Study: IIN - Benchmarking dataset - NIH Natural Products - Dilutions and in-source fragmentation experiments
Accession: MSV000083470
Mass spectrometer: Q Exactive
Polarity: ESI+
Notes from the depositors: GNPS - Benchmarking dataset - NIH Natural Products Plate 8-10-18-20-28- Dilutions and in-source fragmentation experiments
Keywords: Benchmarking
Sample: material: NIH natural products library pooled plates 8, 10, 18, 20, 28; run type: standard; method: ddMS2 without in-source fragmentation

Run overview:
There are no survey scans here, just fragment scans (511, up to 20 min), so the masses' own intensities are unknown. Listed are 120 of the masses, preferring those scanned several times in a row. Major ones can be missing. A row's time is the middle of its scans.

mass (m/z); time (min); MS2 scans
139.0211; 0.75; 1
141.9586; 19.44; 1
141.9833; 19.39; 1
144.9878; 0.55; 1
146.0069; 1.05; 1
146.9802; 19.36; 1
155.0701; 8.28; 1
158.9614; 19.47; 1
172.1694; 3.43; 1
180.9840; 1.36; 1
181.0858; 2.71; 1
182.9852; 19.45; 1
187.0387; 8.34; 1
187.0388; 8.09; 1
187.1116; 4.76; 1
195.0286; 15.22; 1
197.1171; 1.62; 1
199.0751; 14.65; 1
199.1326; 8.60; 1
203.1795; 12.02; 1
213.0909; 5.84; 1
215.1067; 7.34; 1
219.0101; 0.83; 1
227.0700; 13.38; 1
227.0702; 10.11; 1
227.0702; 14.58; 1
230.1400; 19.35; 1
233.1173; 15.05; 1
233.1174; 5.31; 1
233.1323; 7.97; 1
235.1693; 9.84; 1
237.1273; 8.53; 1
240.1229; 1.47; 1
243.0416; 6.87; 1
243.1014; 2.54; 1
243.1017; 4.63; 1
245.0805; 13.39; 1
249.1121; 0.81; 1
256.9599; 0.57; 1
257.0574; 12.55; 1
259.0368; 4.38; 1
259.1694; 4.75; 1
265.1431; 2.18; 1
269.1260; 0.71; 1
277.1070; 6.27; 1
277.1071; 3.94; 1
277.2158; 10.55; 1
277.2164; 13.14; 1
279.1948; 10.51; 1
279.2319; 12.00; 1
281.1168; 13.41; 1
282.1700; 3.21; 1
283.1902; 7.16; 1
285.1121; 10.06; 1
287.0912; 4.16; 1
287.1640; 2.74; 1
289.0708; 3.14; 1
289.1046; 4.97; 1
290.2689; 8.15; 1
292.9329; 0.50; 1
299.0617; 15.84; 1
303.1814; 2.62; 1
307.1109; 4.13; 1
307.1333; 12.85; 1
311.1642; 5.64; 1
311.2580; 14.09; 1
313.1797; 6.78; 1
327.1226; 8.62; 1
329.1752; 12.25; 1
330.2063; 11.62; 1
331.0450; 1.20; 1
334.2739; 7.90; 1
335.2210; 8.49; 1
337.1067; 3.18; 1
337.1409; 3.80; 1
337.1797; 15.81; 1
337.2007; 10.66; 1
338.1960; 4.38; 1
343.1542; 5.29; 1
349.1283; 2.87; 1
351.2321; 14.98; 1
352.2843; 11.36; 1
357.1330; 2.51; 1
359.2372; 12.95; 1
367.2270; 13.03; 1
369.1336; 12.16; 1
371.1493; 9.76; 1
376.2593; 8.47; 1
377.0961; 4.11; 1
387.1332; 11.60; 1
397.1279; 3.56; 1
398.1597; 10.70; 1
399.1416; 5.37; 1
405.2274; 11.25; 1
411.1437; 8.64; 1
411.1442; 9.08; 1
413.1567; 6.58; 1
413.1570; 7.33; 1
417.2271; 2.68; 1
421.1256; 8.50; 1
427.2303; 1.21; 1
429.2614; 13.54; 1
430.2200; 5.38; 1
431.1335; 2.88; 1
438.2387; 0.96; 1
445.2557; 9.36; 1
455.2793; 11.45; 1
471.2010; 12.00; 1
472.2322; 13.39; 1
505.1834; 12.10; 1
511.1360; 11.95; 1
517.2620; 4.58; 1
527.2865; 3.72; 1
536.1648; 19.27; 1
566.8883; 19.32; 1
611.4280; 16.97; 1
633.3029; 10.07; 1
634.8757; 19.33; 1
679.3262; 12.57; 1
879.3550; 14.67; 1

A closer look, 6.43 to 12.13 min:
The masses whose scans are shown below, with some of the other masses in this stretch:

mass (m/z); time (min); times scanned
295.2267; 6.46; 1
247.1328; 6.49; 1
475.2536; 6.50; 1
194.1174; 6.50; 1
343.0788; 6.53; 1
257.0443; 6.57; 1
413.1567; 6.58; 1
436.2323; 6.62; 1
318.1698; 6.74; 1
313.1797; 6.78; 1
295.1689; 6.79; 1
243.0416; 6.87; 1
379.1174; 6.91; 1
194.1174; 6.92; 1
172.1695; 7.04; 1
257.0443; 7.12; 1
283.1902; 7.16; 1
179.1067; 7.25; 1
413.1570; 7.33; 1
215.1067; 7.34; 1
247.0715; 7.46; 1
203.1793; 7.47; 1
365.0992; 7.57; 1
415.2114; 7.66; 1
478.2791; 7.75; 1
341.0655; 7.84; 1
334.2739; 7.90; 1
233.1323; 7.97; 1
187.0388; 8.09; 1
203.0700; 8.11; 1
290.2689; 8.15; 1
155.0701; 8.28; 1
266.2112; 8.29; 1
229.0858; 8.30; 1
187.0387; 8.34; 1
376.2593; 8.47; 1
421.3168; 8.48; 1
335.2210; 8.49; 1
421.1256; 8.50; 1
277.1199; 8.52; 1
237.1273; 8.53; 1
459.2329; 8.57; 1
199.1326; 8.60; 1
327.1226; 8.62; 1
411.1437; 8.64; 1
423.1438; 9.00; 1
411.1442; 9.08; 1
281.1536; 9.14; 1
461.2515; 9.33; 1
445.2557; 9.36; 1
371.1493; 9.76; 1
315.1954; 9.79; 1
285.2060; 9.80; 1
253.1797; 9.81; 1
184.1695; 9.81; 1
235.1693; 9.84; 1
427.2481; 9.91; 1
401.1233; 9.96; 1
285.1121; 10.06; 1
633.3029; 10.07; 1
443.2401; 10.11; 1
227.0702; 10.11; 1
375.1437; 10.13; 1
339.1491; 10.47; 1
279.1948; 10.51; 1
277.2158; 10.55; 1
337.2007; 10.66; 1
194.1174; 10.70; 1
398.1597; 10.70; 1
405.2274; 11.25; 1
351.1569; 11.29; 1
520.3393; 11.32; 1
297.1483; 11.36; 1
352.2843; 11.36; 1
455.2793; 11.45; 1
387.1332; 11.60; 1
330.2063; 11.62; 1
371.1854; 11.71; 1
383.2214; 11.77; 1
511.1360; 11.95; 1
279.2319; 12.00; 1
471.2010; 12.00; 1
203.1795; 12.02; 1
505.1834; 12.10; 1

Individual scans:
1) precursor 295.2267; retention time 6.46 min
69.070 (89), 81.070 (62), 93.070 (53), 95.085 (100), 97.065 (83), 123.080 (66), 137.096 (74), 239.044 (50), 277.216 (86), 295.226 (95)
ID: Composition C18H31O3+; not identified further.
Peak formulas, by exact mass:
69.070 = C5H9+
81.070 = C6H9+
93.070 = C7H9+
95.085 = C7H11+
97.065 = C6H9O+
123.080 = C8H11O+
137.096 = C9H13O+
277.216 = C18H29O2+ loss of H2O
295.226 = C18H31O3+ precursor

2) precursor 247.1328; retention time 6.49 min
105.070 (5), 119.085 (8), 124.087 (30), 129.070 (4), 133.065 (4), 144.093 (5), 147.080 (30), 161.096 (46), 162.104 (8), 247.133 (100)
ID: Ion C15H19O3+, likely [M+H]+ of C15H18O3; structure open.
Peak formulas, by exact mass:
105.070 = C8H9+
119.085 = C9H11+
129.070 = C10H9+
133.065 = C9H9O+
144.093 = C11H12+•
147.080 = C10H11O+
161.096 = C11H13O+ loss of C4H6O2
162.104 = C11H14O+•
247.133 = C15H19O3+ precursor
Possible structures for C15H18O3 [M+H]+ (probability):
Leucodin, CC1=CC(=O)C2=C(C)CCC3C(C)C(=O)OC3C12 (12%)
C=C1C(=O)OC2CC(C)C3CC(=O)C(C)=C3CC12 (4%)
none of these (84%)

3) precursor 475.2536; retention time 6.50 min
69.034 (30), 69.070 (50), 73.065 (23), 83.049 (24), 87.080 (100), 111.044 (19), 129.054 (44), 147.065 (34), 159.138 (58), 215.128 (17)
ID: Composition C23H39O10+; not identified further. Likely class: Peptidomimetics.
Peak formulas, by exact mass:
69.034 = C4H5O+
69.070 = C5H9+
73.065 = C4H9O+
83.049 = C5H7O+
87.080 = C5H11O+
111.044 = C6H7O2+
129.054 = C6H9O3+
147.065 = C6H11O4+
159.138 = C9H19O2+
215.128 = C11H19O4+

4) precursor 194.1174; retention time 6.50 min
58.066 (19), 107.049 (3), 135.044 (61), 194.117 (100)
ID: [M]+ of C11H16NO2; best candidate, uncertain: (4-carboxyphenyl)methyl-trimethylazanium, C[N+](C)(C)Cc1ccc(C(=O)O)cc1.
Peak formulas, by exact mass:
58.066 = C3H8N+
107.049 = C7H7O+ loss of C4H9NO
135.044 = C8H7O2+ loss of C3H9N
194.117 = C11H16NO2+ precursor
Possible structures for C11H16NO2 [M]+ (probability):
(4-carboxyphenyl)methyl-trimethylazanium, C[N+](C)(C)Cc1ccc(C(=O)O)cc1 (58%)
(3-carboxyphenyl)methyl-trimethylazanium, C[N+](C)(C)Cc1cccc(C(=O)O)c1 (6%)
none of these (36%)

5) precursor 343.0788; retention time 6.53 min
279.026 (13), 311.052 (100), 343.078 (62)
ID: Composition C16H16NaO7+; not identified further.
Peak formulas, by exact mass:
311.052 = C15H12NaO6+ loss of CH4O
343.078 = C16H16NaO7+ precursor

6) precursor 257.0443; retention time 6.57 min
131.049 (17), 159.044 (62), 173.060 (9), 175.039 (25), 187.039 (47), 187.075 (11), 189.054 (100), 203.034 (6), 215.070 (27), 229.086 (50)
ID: Composition C14H9O5+; not identified further.
Peak formulas, by exact mass:
159.044 = C10H7O2+ loss of C4H2O3
173.060 = C11H9O2+ loss of C3O3
175.039 = C10H7O3+ loss of C4H2O2
187.039 = C11H7O3+ loss of C3H2O2
203.034 = C11H7O4+ loss of C3H2O

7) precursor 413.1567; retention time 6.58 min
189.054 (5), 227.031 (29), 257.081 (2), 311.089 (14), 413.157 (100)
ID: Ion C21H26NaO7+, likely [M+Na]+ of C21H26O7; structure open.
Peak formulas, by exact mass:
189.054 = C11H9O3+
227.031 = C11H8NaO4+
257.081 = C15H13O4+
311.089 = C16H16NaO5+
413.157 = C21H26NaO7+ precursor
Possible structures for C21H26O7 [M+Na]+ (probability):
C=C(COC(=O)CC(C)C)C(O)C(OC)c1c(OC)ccc2ccc(=O)oc12 (14%)
none of these (86%)

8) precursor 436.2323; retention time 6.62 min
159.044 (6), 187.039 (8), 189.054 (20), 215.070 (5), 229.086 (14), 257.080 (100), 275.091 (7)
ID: Ion C23H34NO7+, likely [M+NH4]+ of C23H30O7; structure open. Much of the strong signal is not assigned to this ion.

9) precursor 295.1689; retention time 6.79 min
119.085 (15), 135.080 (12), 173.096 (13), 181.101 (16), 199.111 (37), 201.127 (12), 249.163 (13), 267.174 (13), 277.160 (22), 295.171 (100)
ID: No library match. No formula scored well. Neutral losses: CO to 267.174, CH2O2 to 249.163. Low-mass fragments fit 135.080 C9H11O+, 119.085 C9H11+.

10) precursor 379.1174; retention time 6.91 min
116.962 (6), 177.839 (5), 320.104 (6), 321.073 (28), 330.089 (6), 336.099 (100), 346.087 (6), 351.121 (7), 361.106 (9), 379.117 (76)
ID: Ion C22H19O6+, likely [M+H]+ of C22H18O6; structure open.
Peak formulas, by exact mass:
336.099 = C20H16O5+•
361.106 = C22H17O5+ loss of H2O
379.117 = C22H19O6+ precursor
Possible structures for C22H18O6 [M+H]+ (probability):
COc1cc2oc3c(OC)c(-c4ccccc4)c(C=O)c(O)c3c2cc1OC (in silico) (15%)
COc1cc2c(cc1OC)-c1c(c(C=O)cc3ccc(O)c(OC)c13)C2=CO (5%)
none of these (80%)

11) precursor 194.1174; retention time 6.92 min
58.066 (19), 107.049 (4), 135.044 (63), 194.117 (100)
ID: [M]+ of C11H16NO2; best candidate, uncertain: (4-carboxyphenyl)methyl-trimethylazanium, C[N+](C)(C)Cc1ccc(C(=O)O)cc1.
Peak formulas, by exact mass:
58.066 = C3H8N+
107.049 = C7H7O+ loss of C4H9NO
135.044 = C8H7O2+ loss of C3H9N
194.117 = C11H16NO2+ precursor
Possible structures for C11H16NO2 [M]+ (probability):
(4-carboxyphenyl)methyl-trimethylazanium, C[N+](C)(C)Cc1ccc(C(=O)O)cc1 (58%)
(3-carboxyphenyl)methyl-trimethylazanium, C[N+](C)(C)Cc1cccc(C(=O)O)c1 (6%)
none of these (36%)

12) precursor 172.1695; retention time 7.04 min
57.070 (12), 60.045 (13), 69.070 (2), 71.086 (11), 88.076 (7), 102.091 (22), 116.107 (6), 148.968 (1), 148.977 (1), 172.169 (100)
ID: Tentatively the lipid FA 10:0 amide (C10H21NO, [M+H]+).
Peak formulas, by exact mass:
57.070 = C4H9+
60.045 = C2H6NO+
69.070 = C5H9+
71.086 = C5H11+
88.076 = C4H10NO+ loss of C6H12
102.091 = C5H12NO+ loss of C5H10
116.107 = C6H14NO+ loss of C4H8
172.169 = C10H22NO+ precursor

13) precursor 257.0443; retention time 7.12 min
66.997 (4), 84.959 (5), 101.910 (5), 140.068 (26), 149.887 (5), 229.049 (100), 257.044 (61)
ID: Ion formula probably C14H9O5+.
Peak formulas, by exact mass:
229.049 = C13H9O4+ loss of CO
257.044 = C14H9O5+ precursor

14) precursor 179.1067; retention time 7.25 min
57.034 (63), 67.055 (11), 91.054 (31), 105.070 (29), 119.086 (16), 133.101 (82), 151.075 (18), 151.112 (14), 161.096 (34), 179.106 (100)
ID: Ion C11H15O2+, likely [M+H]+ of C11H14O2; structure open.
Peak formulas, by exact mass:
57.034 = C3H5O+
67.055 = C5H7+
91.054 = C7H7+ loss of C4H8O2
105.070 = C8H9+ loss of C3H6O2
119.086 = C9H11+ loss of C2H4O2
133.101 = C10H13+ loss of CH2O2
151.075 = C9H11O2+ loss of C2H4
151.112 = C10H15O+ loss of CO
161.096 = C11H13O+ loss of H2O
179.106 = C11H15O2+ precursor
Possible structures (probability):
Loliolide, CC1(C)CC(O)CC2(C)OC(=O)C=C12 as [M+H-H2O]+ (19%)
4a,7-dimethyl-6,8a-dihydro-5H-chromen-2-one, CC1=CC2OC(=O)C=CC2(C)CC1 as [M+H]+ (4%)
none of these (77%)

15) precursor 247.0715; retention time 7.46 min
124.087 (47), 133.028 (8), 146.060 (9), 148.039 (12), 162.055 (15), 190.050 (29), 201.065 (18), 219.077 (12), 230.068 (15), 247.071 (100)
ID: Ion C12H11N2O4+, likely [M+H]+ of C12H10N2O4; structure open.
Peak formulas, by exact mass:
133.028 = C8H5O2+
146.060 = C9H8NO+
148.039 = C8H6NO2+ loss of C4H5NO2
162.055 = C9H8NO2+ loss of C3H3NO2
190.050 = C10H8NO3+ loss of C2H3NO
201.065 = C11H9N2O2+ loss of CH2O2
219.077 = C11H11N2O3+ loss of CO
230.068 = C12H10N2O3+•
247.071 = C12H11N2O4+ precursor

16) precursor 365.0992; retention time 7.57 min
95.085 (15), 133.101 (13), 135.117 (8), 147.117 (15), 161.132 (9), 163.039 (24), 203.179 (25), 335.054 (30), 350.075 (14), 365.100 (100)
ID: Ion C19H18NaO6+, likely [M+Na]+ of C19H18O6; structure open.
Peak formulas, by exact mass:
95.085 = C7H11+
133.101 = C10H13+
147.117 = C11H15+
163.039 = C9H7O3+
365.100 = C19H18NaO6+ precursor

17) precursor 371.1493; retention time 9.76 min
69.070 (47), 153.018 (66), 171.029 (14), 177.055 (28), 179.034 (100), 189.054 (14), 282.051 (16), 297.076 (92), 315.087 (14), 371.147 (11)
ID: Level 3: C21H22O6 | [M+H]+ | 5,7-dihydroxy-2-[4-hydroxy-3-methoxy-5-(3-methylbut-2-enyl)phenyl]-2,3-dihydrochromen-4-one or isomer | COc1cc(C2CC(=O)c3c(O)cc(O)cc3O2)cc(CC=C(C)C)c1O.
Peak formulas, by exact mass:
153.018 = C7H5O4+
171.029 = C7H7O5+
177.055 = C10H9O3+
179.034 = C9H7O4+
189.054 = C11H9O3+
282.051 = C16H10O5+•
297.076 = C17H13O5+ loss of C4H10O
315.087 = C17H15O6+ loss of C4H8
371.147 = C21H23O6+ precursor

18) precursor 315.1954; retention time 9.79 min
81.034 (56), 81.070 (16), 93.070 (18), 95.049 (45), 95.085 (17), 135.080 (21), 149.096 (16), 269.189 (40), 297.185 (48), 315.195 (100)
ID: Composition C20H27O3+; not identified further. Likely class: Prenol lipids.
Peak formulas, by exact mass:
81.034 = C5H5O+
81.070 = C6H9+
93.070 = C7H9+
95.049 = C6H7O+
95.085 = C7H11+
135.080 = C9H11O+
149.096 = C10H13O+
269.189 = C19H25O+ loss of CH2O2
297.185 = C20H25O2+ loss of H2O
315.195 = C20H27O3+ precursor

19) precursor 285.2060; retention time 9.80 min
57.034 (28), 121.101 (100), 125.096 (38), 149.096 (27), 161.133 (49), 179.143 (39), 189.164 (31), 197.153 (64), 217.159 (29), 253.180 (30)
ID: Composition C16H29O4+; not identified further.
Peak formulas, by exact mass:
57.034 = C3H5O+
121.101 = C9H13+
125.096 = C8H13O+
149.096 = C10H13O+
179.143 = C12H19O+
189.164 = C14H21+
197.153 = C12H21O2+ loss of C4H8O2
217.159 = C15H21O+
253.180 = C15H25O3+ loss of CH4O

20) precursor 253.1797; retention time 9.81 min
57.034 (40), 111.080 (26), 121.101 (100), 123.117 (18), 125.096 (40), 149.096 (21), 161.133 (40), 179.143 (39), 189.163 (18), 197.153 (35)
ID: Composition C15H25O3+; not identified further.
Peak formulas, by exact mass:
57.034 = C3H5O+
111.080 = C7H11O+
121.101 = C9H13+
123.117 = C9H15+
125.096 = C8H13O+
149.096 = C10H13O+
161.133 = C12H17+ loss of C3H8O3
179.143 = C12H19O+ loss of C3H6O2
189.163 = C14H21+ loss of CH2O2 + H2O
197.153 = C12H21O2+ loss of C3H4O

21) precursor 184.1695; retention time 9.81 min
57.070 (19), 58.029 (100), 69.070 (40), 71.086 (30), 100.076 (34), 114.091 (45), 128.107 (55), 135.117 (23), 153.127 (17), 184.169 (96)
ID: Likely the lipid FA 10:1 amide of methylamine (C11H21NO, [M+H]+).
Peak formulas, by exact mass:
57.070 = C4H9+
58.029 = C2H4NO+
69.070 = C5H9+
71.086 = C5H11+
100.076 = C5H10NO+ loss of C6H12
114.091 = C6H12NO+ loss of C5H10
128.107 = C7H14NO+ loss of C4H8
135.117 = C10H15+
153.127 = C10H17O+ loss of CH5N
184.169 = C11H22NO+ precursor

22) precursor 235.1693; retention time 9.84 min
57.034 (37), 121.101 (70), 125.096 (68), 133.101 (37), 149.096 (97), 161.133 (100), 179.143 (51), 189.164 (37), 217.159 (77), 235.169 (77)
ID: Composition C15H23O2+; not identified further.
Peak formulas, by exact mass:
57.034 = C3H5O+
121.101 = C9H13+
125.096 = C8H13O+
133.101 = C10H13+
149.096 = C10H13O+ loss of C5H10O
161.133 = C12H17+ loss of C3H6O2
179.143 = C12H19O+ loss of C3H4O
189.164 = C14H21+ loss of CH2O2
217.159 = C15H21O+ loss of H2O
235.169 = C15H23O2+ precursor

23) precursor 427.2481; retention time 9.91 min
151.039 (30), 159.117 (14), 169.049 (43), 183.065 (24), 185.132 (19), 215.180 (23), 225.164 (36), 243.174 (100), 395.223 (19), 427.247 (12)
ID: Composition C26H35O5+; not identified further.
Peak formulas, by exact mass:
151.039 = C8H7O3+
159.117 = C12H15+
169.049 = C8H9O4+
183.065 = C9H11O4+
185.132 = C14H17+
225.164 = C17H21+
243.174 = C17H23O+
427.247 = C26H35O5+ precursor

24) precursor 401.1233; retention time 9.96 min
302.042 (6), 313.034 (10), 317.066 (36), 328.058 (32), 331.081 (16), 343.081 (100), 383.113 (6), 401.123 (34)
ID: Ion C21H21O8+, likely [M+H]+ of C21H20O8; structure open.
Peak formulas, by exact mass:
313.034 = C16H9O7+ loss of C5H12O
317.066 = C16H13O7+ loss of C5H8O
328.058 = C17H12O7+•
331.081 = C17H15O7+ loss of C4H6O
343.081 = C18H15O7+ loss of C3H6O
383.113 = C21H19O7+ loss of H2O
401.123 = C21H21O8+ precursor
Possible structures for C21H20O8 [M+H]+ (probability):
COc1c2c(c(O)c3c(=O)c4c(OC)c(O)ccc4oc13)C1CCCC(C)(O2)O1 (27%)
COc1ccc(O)c2c(=O)c3c(O)c4c(c(OC)c3oc12)OC1(C)CCCC4O1 (in silico) (4%)
none of these (69%)

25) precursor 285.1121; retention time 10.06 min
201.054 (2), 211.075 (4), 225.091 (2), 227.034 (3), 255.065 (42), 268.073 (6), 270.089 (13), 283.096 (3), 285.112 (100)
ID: Ion C17H17O4+, likely [M+H]+ of C17H16O4; structure open.
Peak formulas, by exact mass:
201.054 = C12H9O3+ loss of C5H8O
211.075 = C14H11O2+ loss of C3H6O2
225.091 = C15H13O2+ loss of C2H4O2
227.034 = C13H7O4+ loss of C4H10
255.065 = C15H11O4+ loss of C2H6
270.089 = C16H14O4+•
285.112 = C17H17O4+ precursor

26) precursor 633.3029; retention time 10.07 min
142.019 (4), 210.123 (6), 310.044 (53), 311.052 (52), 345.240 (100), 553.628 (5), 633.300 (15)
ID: Ion C35H46NaO9+, likely [M+Na]+ of C35H46O9; structure open. Likely class: Prenol lipids.
Peak formulas, by exact mass:
310.044 = C15H11NaO6+•
311.052 = C15H12NaO6+
345.240 = C20H34NaO3+
633.300 = C35H46NaO9+ precursor
Possible structures for C35H46O9 [M+Na]+ (probability):
Asperphenalenone M, CC(=CCC1(O)C(=O)c2c(O)cc(C)c3c(O)c(C)c(O)c(c23)C1=O)CCC=C(C)CCC(O)C1(C)CCC(C(C)(C)O)O1 (11%)
Asperphenalenone E, CC(=CCCC(C)=CCC1(O)C(=O)c2c(O)cc(C)c3c(O)c(C)c(O)c(c23)C1=O)CCC=C(CO)CCC(O)C(C)(C)O (9%)
none of these (80%)

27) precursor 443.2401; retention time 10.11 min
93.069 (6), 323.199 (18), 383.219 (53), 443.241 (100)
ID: Composition C24H36NaO6+; not identified further.
Peak formulas, by exact mass:
93.069 = C7H9+
323.199 = C20H28NaO2+
383.219 = C22H32NaO4+ loss of C2H4O2
443.241 = C24H36NaO6+ precursor

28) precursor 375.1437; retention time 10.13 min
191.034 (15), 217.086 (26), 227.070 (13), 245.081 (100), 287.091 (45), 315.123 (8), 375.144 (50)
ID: Ion C20H23O7+, likely [M+H]+ of C20H22O7; structure open.
Peak formulas, by exact mass:
191.034 = C10H7O4+
217.086 = C13H13O3+
227.070 = C14H11O3+
245.081 = C14H13O4+
287.091 = C16H15O5+ loss of C4H8O2
315.123 = C18H19O5+ loss of C2H4O2
375.144 = C20H23O7+ precursor
Possible structures for C20H22O7 [M+H]+ (probability):
CC(=O)OC(C)(C)C1Oc2cc3oc(=O)ccc3cc2C1OC(=O)C(C)C (23%)
CC(=O)OC1c2cc3ccc(=O)oc3cc2OC1C(C)(C)OC(=O)C(C)C (in silico) (10%)
CC(=O)OC(C)(C)C1Oc2ccc3ccc(=O)oc3c2C1OC(=O)C(C)C (4%)
none of these (63%)

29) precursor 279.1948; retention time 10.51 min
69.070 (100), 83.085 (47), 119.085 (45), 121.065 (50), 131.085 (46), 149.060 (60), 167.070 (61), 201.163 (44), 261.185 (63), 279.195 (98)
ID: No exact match. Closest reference: Muronic acid, C=C1C(=O)OC(CCCCCCCCCCCCCC(C)=O)C1C(=O)O ([M+H]+ 367.2479), shifted by -88.0524 (-C4H8O2). That gives C17H26O3 ([M+H]+). The formula is firmer than the structure.
Peak formulas, by exact mass:
69.070 = C5H9+
83.085 = C6H11+
119.085 = C9H11+
121.065 = C8H9O+
131.085 = C10H11+
149.060 = C9H9O2+
261.185 = C17H25O2+ loss of H2O
279.195 = C17H27O3+ precursor

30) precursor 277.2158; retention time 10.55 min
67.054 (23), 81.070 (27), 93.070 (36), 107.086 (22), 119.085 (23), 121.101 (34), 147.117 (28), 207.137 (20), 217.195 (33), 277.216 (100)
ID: Composition C18H29O2+; not identified further.
Peak formulas, by exact mass:
67.054 = C5H7+
81.070 = C6H9+
93.070 = C7H9+
107.086 = C8H11+
119.085 = C9H11+
121.101 = C9H13+
147.117 = C11H15+
207.137 = C13H19O2+ loss of C5H10
217.195 = C16H25+ loss of C2H4O2
277.216 = C18H29O2+ precursor

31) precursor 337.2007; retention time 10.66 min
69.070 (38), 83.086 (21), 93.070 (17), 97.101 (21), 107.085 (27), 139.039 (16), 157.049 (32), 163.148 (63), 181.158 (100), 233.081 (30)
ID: Composition C19H29O5+; not identified further.
Peak formulas, by exact mass:
69.070 = C5H9+
83.086 = C6H11+
93.070 = C7H9+
97.101 = C7H13+
107.085 = C8H11+
139.039 = C7H7O3+
157.049 = C7H9O4+
163.148 = C12H19+
181.158 = C12H21O+

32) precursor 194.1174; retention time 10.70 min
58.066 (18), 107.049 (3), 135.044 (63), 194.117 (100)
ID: [M]+ of C11H16NO2; best candidate, uncertain: (4-carboxyphenyl)methyl-trimethylazanium, C[N+](C)(C)Cc1ccc(C(=O)O)cc1.
Peak formulas, by exact mass:
58.066 = C3H8N+
107.049 = C7H7O+ loss of C4H9NO
135.044 = C8H7O2+ loss of C3H9N
194.117 = C11H16NO2+ precursor
Possible structures for C11H16NO2 [M]+ (probability):
(4-carboxyphenyl)methyl-trimethylazanium, C[N+](C)(C)Cc1ccc(C(=O)O)cc1 (58%)
(3-carboxyphenyl)methyl-trimethylazanium, C[N+](C)(C)Cc1cccc(C(=O)O)c1 (6%)
none of these (36%)

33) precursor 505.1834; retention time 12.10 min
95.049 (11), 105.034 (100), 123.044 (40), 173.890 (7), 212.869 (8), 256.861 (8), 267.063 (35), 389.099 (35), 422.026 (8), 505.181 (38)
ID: Ion formula probably C27H30NaO8+.
Peak formulas, by exact mass:
95.049 = C6H7O+
105.034 = C7H5O+
123.044 = C7H7O2+
267.063 = C14H12NaO4+
389.099 = C21H18NaO6+
505.181 = C27H30NaO8+ precursor
Possible structures for C27H30O8 [M+Na]+ (probability):
CCCCCC(=O)OC1C(COC(=O)c2ccccc2)=CC(O)C(O)C1OC(=O)c1ccccc1 (in silico) (5%)
CCCCCC(=O)OC1C=C(COC(=O)c2ccccc2)C(O)C(OC(=O)c2ccccc2)C1O (in silico) (4%)
CCCCCC(=O)OC1C=CC(OC(=O)c2ccccc2)C(O)C1(O)COC(=O)c1ccccc1 (in silico) (4%)
none of these (87%)

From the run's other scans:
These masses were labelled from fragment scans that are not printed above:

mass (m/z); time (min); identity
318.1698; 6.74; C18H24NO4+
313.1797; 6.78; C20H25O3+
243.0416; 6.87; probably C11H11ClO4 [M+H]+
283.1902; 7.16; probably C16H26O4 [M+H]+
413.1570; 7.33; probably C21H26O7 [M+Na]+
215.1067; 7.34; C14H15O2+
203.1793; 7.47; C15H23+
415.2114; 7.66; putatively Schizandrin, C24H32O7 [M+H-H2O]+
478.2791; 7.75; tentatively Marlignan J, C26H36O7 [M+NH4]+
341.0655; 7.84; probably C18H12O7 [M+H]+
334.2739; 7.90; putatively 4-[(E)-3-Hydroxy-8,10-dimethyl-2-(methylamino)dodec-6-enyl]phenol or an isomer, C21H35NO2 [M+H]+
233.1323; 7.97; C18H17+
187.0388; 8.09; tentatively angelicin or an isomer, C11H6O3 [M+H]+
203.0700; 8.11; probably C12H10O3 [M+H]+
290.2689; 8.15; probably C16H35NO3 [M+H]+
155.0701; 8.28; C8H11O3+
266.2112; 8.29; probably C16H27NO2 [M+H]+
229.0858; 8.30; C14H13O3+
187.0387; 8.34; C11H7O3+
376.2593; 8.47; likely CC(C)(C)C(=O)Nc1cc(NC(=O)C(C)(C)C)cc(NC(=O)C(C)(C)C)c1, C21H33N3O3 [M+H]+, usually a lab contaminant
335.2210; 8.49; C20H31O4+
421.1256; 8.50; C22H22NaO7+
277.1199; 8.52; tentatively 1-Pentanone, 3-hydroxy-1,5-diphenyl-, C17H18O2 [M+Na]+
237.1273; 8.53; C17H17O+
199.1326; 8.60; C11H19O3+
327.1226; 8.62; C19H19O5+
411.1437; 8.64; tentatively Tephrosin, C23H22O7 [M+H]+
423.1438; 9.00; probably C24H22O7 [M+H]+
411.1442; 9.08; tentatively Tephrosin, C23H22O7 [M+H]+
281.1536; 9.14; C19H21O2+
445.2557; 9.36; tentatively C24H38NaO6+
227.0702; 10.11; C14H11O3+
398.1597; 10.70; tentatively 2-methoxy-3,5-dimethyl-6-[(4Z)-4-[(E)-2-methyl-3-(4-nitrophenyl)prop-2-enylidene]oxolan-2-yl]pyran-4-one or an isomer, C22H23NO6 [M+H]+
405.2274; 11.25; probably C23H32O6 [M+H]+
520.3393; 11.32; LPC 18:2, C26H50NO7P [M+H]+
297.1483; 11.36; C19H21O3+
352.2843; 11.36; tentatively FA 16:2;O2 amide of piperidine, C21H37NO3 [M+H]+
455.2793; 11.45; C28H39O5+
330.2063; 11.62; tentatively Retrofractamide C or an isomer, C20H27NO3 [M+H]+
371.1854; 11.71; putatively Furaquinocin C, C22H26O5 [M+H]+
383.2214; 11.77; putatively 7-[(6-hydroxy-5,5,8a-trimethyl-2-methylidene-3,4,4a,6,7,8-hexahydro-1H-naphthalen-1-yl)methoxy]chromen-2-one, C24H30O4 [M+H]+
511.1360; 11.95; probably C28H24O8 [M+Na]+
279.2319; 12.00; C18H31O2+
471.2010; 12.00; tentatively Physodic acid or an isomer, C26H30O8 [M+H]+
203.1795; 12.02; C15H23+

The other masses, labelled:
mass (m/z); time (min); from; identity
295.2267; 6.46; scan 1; C18H31O3+
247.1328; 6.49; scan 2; probably C15H18O3 [M+H]+
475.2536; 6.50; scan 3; C23H39O10+
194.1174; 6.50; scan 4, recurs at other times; tentatively (4-carboxyphenyl)methyl-trimethylazanium, C11H16NO2 [M]+, usually a lab contaminant (perhaps background, or a peak's tail)
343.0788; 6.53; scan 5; C16H16NaO7+
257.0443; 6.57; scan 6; C14H9O5+
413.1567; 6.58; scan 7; probably C21H26O7 [M+Na]+
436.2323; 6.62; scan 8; probably C23H30O7 [M+NH4]+ (the spectrum may be mixed)
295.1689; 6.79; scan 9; unlabelled
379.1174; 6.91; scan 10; probably C22H18O6 [M+H]+
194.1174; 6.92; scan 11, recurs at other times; tentatively (4-carboxyphenyl)methyl-trimethylazanium, C11H16NO2 [M]+, usually a lab contaminant (perhaps background, or a peak's tail)
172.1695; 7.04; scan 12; tentatively FA 10:0 amide, C10H21NO [M+H]+
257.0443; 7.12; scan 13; tentatively C14H9O5+
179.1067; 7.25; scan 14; probably C11H14O2 [M+H]+
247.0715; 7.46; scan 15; probably C12H10N2O4 [M+H]+
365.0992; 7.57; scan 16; probably C19H18O6 [M+Na]+
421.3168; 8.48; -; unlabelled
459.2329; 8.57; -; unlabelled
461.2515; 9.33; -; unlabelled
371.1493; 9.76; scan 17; tentatively 5,7-dihydroxy-2-[4-hydroxy-3-methoxy-5-(3-methylbut-2-enyl)phenyl]-2,3-dihydrochromen-4-one or an isomer, C21H22O6 [M+H]+
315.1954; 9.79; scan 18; C20H27O3+
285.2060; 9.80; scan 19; C16H29O4+
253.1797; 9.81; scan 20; C15H25O3+
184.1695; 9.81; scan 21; likely FA 10:1 amide of methylamine, C11H21NO [M+H]+
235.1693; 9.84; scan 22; C15H23O2+
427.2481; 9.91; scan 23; C26H35O5+
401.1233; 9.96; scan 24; probably C21H20O8 [M+H]+
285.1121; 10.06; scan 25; probably C17H16O4 [M+H]+
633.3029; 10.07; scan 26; probably C35H46O9 [M+Na]+
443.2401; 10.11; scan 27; C24H36NaO6+
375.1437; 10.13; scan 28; probably C20H22O7 [M+H]+
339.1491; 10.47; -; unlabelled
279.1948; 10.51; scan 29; probably C17H26O3 [M+H]+
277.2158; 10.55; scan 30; C18H29O2+
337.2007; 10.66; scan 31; C19H29O5+
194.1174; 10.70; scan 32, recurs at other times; tentatively (4-carboxyphenyl)methyl-trimethylazanium, C11H16NO2 [M]+, usually a lab contaminant (perhaps background, or a peak's tail)
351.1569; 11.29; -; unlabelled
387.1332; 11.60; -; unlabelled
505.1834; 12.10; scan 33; tentatively C27H30NaO8+